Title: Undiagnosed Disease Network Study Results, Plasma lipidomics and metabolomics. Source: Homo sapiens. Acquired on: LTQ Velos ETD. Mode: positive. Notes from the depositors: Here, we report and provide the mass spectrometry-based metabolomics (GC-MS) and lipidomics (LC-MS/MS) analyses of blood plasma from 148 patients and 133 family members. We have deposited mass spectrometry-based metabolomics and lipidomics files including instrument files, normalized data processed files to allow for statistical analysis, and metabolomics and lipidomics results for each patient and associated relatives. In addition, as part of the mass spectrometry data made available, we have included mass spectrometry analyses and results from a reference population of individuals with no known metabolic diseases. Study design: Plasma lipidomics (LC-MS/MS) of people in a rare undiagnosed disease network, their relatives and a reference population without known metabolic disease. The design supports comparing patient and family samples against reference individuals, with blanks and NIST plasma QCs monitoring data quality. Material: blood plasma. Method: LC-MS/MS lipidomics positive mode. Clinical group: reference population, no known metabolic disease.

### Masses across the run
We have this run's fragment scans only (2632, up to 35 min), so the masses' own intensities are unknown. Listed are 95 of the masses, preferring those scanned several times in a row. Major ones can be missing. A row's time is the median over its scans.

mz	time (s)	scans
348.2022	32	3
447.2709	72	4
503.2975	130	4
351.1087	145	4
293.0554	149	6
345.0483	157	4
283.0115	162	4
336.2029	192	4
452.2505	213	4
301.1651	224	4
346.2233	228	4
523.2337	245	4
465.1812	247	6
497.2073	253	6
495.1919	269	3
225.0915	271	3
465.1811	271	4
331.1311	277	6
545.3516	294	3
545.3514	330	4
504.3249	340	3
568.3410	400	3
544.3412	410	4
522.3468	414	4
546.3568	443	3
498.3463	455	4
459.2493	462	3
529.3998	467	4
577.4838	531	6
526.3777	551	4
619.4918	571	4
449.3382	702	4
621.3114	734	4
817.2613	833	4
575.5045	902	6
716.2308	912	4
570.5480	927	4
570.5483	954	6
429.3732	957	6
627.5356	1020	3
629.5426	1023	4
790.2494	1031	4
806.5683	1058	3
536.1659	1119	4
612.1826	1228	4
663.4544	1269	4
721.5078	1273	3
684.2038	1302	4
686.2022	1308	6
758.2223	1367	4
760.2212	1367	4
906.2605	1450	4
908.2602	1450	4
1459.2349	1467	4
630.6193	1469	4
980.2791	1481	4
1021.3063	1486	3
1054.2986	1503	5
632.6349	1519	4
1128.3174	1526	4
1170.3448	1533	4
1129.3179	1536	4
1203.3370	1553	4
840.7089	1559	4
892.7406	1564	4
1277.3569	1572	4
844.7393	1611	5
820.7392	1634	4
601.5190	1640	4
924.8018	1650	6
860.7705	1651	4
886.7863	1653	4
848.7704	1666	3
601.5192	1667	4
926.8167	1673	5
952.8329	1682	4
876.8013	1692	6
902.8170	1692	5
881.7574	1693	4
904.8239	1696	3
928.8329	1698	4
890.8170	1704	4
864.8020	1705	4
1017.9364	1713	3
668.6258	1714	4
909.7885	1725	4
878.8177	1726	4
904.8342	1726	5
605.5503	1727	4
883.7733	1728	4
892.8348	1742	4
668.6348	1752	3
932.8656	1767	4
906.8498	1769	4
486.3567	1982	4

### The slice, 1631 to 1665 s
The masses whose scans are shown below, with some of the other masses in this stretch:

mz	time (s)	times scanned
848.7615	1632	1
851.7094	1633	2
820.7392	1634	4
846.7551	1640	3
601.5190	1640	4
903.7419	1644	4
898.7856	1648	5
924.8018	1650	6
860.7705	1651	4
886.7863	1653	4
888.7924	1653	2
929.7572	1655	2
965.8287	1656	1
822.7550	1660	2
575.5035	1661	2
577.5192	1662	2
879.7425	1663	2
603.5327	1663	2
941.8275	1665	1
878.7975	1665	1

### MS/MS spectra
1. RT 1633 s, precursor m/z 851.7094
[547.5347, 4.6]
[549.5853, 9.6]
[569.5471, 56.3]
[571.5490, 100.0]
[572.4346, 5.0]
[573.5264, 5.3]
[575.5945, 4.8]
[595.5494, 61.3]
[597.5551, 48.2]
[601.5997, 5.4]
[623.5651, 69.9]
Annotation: The ion is C53H96NaO6+. A better scan would help confirm this.

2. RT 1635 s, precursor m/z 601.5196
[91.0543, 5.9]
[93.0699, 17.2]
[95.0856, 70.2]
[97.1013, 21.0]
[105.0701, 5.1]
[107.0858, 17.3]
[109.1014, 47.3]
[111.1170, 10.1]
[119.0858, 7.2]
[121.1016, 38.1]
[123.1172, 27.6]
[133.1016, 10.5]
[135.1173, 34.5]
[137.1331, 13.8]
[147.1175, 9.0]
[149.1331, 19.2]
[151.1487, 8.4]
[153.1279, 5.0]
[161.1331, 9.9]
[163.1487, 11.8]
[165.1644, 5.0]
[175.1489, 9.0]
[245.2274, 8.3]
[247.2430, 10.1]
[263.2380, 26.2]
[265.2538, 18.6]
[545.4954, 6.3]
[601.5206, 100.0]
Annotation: Ion formula probably C39H69O4+.
Fragment ions: 601.5206 C39H69O4+ (precursor); 545.4954 C36H65O3+ (C3H4O lost); 265.2538 C18H33O+; 263.2380 C18H31O+; 247.2430 C18H31+; 245.2274 C18H29+; 175.1489 C13H19+; 165.1644 C12H21+; 163.1487 C12H19+; 161.1331 C12H17+; 153.1279 C10H17O+; 151.1487 C11H19+; 149.1331 C11H17+; 147.1175 C11H15+; 137.1331 C10H17+; 135.1173 C10H15+; 133.1016 C10H13+; 123.1172 C9H15+; 121.1016 C9H13+; 119.0858 C9H11+; 111.1170 C8H15+; 109.1014 C8H13+; 107.0858 C8H11+; 105.0701 C8H9+; 97.1013 C7H13+; 95.0856 C7H11+; 93.0699 C7H9+; 91.0543 C7H7+

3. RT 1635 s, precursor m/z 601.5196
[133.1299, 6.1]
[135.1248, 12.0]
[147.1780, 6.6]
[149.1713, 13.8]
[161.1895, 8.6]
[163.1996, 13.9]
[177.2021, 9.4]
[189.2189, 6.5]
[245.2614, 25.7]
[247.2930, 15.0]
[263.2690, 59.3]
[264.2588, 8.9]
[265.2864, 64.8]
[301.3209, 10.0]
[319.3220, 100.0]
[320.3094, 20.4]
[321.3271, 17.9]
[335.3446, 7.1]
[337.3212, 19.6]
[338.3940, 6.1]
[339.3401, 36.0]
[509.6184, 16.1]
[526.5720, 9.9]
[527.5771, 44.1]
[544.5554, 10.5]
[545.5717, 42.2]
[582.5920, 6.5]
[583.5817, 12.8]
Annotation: Ion formula probably C39H69O4+.

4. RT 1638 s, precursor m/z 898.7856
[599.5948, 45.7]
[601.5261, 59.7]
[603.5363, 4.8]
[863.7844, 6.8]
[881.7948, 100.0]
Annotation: The ion is C57H104NO6+.

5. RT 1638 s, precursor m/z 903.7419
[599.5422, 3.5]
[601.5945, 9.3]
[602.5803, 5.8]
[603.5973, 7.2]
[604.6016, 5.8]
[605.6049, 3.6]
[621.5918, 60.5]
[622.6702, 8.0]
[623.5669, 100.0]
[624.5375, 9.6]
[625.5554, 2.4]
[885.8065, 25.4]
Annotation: The ion is C57H100NaO6+. A better scan would help confirm this.

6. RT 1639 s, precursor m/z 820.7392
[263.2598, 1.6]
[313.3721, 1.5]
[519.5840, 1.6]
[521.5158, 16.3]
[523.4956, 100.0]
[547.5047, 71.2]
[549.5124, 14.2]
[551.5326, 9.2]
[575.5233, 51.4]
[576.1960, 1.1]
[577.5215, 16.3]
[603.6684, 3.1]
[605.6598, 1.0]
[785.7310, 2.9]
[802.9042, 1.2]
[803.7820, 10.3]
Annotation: The ion is C51H98NO6+. Likely class: Glycerolipids. A better scan would help confirm this.
Fragment ions: 577.5215 C37H69O4+; 575.5233 C34H71O6+

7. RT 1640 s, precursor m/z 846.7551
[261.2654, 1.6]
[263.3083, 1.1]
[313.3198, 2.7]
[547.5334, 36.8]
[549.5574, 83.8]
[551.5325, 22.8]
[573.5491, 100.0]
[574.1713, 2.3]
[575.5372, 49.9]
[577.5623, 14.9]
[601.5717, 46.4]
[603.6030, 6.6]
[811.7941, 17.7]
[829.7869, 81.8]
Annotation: The ion is C53H100NO6+. A better scan would help confirm this.

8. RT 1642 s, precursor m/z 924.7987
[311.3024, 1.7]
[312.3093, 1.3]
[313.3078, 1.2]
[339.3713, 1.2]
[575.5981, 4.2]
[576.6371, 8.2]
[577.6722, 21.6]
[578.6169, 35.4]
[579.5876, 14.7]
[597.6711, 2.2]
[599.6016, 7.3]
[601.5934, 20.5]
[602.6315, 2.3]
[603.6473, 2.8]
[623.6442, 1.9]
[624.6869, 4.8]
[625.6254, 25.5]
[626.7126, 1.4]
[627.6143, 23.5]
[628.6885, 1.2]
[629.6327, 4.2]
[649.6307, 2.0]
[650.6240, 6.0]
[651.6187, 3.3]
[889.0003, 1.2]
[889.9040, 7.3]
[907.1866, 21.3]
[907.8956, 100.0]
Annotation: The ion is C59H106NO6+. A better scan would help confirm this.

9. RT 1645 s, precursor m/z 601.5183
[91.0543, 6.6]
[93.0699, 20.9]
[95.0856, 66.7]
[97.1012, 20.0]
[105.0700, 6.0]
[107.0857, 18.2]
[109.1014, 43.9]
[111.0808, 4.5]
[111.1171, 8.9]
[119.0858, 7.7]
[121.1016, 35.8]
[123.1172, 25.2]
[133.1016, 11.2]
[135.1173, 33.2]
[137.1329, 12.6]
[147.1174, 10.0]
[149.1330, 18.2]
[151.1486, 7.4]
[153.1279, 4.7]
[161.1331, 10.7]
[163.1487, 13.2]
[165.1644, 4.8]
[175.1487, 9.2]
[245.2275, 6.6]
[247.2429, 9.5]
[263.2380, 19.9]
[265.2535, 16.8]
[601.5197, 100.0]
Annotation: C39H69O4+; most likely C39H70O5 as [M+H-H2O]+. No structure assigned.
Fragment ions: 601.5197 C39H69O4+ (precursor); 265.2535 C18H33O+; 263.2380 C18H31O+; 247.2429 C18H31+; 245.2275 C18H29+; 175.1487 C13H19+; 165.1644 C12H21+; 163.1487 C12H19+; 161.1331 C12H17+; 153.1279 C10H17O+; 151.1486 C11H19+; 149.1330 C11H17+; 147.1174 C11H15+; 137.1329 C10H17+; 135.1173 C10H15+; 133.1016 C10H13+; 123.1172 C9H15+; 121.1016 C9H13+; 119.0858 C9H11+; 111.1171 C8H15+; 111.0808 C7H11O+; 109.1014 C8H13+; 107.0857 C8H11+; 105.0700 C8H9+; 97.1012 C7H13+; 95.0856 C7H11+; 93.0699 C7H9+; 91.0543 C7H7+

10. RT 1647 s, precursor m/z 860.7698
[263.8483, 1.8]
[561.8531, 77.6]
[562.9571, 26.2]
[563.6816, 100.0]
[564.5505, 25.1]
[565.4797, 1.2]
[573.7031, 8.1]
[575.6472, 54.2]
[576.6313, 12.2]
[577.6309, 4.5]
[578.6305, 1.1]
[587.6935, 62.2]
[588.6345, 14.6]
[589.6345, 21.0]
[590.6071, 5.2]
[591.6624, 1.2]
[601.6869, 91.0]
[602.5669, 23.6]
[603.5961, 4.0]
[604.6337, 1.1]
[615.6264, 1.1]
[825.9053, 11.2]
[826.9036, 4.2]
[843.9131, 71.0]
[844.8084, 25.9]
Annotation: Ion formula probably C54H102NO6+. A better scan would help confirm this.

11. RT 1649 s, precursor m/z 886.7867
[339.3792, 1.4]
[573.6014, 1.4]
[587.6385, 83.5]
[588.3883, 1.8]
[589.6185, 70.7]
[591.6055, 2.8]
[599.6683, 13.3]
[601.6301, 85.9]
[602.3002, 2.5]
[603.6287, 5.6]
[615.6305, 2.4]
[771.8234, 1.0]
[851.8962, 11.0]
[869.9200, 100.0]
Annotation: Ion formula probably C56H104NO6+.
Fragment ions: 601.6301 C42H81O+

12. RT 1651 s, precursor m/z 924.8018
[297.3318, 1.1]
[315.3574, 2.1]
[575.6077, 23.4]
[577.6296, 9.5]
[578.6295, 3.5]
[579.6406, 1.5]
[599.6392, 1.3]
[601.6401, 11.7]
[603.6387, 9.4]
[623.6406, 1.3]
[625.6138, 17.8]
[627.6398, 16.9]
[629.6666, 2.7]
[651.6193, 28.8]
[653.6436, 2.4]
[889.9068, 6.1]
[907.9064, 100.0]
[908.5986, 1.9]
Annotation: The ion is C59H106NO6+. A better scan would help confirm this. Much of the strong signal is not assigned to this ion.

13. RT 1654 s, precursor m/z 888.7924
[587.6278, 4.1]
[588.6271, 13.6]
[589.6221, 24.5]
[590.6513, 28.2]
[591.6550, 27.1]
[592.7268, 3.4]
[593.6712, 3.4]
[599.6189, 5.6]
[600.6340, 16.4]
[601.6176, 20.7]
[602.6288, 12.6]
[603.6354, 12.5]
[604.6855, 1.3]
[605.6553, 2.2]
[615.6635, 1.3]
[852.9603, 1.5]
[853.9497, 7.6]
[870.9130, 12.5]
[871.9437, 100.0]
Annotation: Ion formula probably C56H104NO6+. The selected precursor is its M+2 isotope peak.

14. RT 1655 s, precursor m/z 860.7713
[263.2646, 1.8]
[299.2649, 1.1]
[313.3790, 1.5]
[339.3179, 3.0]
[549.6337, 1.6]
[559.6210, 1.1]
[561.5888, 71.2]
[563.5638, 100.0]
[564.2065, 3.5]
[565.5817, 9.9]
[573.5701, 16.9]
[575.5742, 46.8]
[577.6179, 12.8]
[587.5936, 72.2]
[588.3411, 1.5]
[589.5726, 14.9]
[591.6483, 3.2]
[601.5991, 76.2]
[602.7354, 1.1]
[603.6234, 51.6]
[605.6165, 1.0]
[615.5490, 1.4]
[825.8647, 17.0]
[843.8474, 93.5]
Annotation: The ion is C54H102NO6+. A better scan would help confirm this.

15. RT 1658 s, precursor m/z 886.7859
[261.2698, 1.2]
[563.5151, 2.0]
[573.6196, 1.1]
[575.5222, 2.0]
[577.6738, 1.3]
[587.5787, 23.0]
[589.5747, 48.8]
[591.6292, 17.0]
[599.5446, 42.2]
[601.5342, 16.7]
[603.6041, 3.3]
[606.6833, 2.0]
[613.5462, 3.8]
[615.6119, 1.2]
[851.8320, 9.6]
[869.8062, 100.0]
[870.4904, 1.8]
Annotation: Ion formula probably C56H104NO6+.

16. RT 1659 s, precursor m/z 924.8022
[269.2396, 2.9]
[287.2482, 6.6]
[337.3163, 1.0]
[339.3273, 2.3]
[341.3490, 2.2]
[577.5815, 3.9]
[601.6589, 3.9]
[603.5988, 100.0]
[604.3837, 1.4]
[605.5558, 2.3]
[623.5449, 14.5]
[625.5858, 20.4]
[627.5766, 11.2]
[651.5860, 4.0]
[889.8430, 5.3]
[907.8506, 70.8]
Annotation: Ion formula probably C59H106NO6+. A better scan would help confirm this.

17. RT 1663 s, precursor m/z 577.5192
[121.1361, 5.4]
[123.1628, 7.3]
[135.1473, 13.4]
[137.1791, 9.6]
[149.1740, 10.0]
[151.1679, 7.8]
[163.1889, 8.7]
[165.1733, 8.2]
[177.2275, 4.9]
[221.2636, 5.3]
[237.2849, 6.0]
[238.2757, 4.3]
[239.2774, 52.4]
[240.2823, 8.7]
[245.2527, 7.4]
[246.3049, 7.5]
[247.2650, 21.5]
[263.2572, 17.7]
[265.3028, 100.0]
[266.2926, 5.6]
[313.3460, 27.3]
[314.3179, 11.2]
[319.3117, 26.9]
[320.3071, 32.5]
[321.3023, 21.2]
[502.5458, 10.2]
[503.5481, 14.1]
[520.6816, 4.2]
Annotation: The ion is C37H69O4+. A better scan would help confirm this.

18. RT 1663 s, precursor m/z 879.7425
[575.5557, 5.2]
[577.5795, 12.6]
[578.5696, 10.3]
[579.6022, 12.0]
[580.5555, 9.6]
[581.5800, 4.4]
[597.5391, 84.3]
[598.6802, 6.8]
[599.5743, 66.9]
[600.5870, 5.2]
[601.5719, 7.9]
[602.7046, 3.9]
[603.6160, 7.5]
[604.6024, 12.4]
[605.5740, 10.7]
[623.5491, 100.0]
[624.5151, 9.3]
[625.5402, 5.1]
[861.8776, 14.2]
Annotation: The ion is C55H100NaO6+. A better scan would help confirm this.

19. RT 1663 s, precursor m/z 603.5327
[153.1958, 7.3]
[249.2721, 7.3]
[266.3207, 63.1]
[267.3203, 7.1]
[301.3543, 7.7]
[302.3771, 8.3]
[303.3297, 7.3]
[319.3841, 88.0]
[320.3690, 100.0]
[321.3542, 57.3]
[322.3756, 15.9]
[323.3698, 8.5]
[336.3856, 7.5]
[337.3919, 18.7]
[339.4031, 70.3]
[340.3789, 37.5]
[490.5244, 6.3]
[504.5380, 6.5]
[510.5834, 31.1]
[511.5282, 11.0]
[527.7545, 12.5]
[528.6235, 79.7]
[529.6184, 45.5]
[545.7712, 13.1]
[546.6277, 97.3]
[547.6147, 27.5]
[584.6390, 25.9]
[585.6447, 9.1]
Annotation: The ion is C39H71O4+. A better scan would help confirm this.

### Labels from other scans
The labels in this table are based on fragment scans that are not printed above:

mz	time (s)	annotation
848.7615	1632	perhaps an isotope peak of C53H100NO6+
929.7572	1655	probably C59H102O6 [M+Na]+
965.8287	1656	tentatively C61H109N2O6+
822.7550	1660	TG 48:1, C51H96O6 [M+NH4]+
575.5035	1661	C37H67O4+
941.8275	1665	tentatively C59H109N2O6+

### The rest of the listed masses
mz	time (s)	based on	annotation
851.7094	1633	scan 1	probably C53H96NaO6+
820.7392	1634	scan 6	probably C51H98NO6+
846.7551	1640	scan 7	probably C53H100NO6+
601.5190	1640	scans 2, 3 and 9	probably C39H70O5 [M+H-H2O]+
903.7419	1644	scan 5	probably C57H100NaO6+
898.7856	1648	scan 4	probably C57H104NO6+
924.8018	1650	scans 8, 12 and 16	probably C59H106NO6+
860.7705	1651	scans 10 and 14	tentatively C54H102NO6+
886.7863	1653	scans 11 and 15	tentatively C56H104NO6+
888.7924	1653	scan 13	perhaps an isotope peak of C56H104NO6+
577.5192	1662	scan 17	probably C37H69O4+
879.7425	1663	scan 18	probably C55H100NaO6+
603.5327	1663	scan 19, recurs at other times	probably C39H71O4+ (perhaps background, or a peak's tail)
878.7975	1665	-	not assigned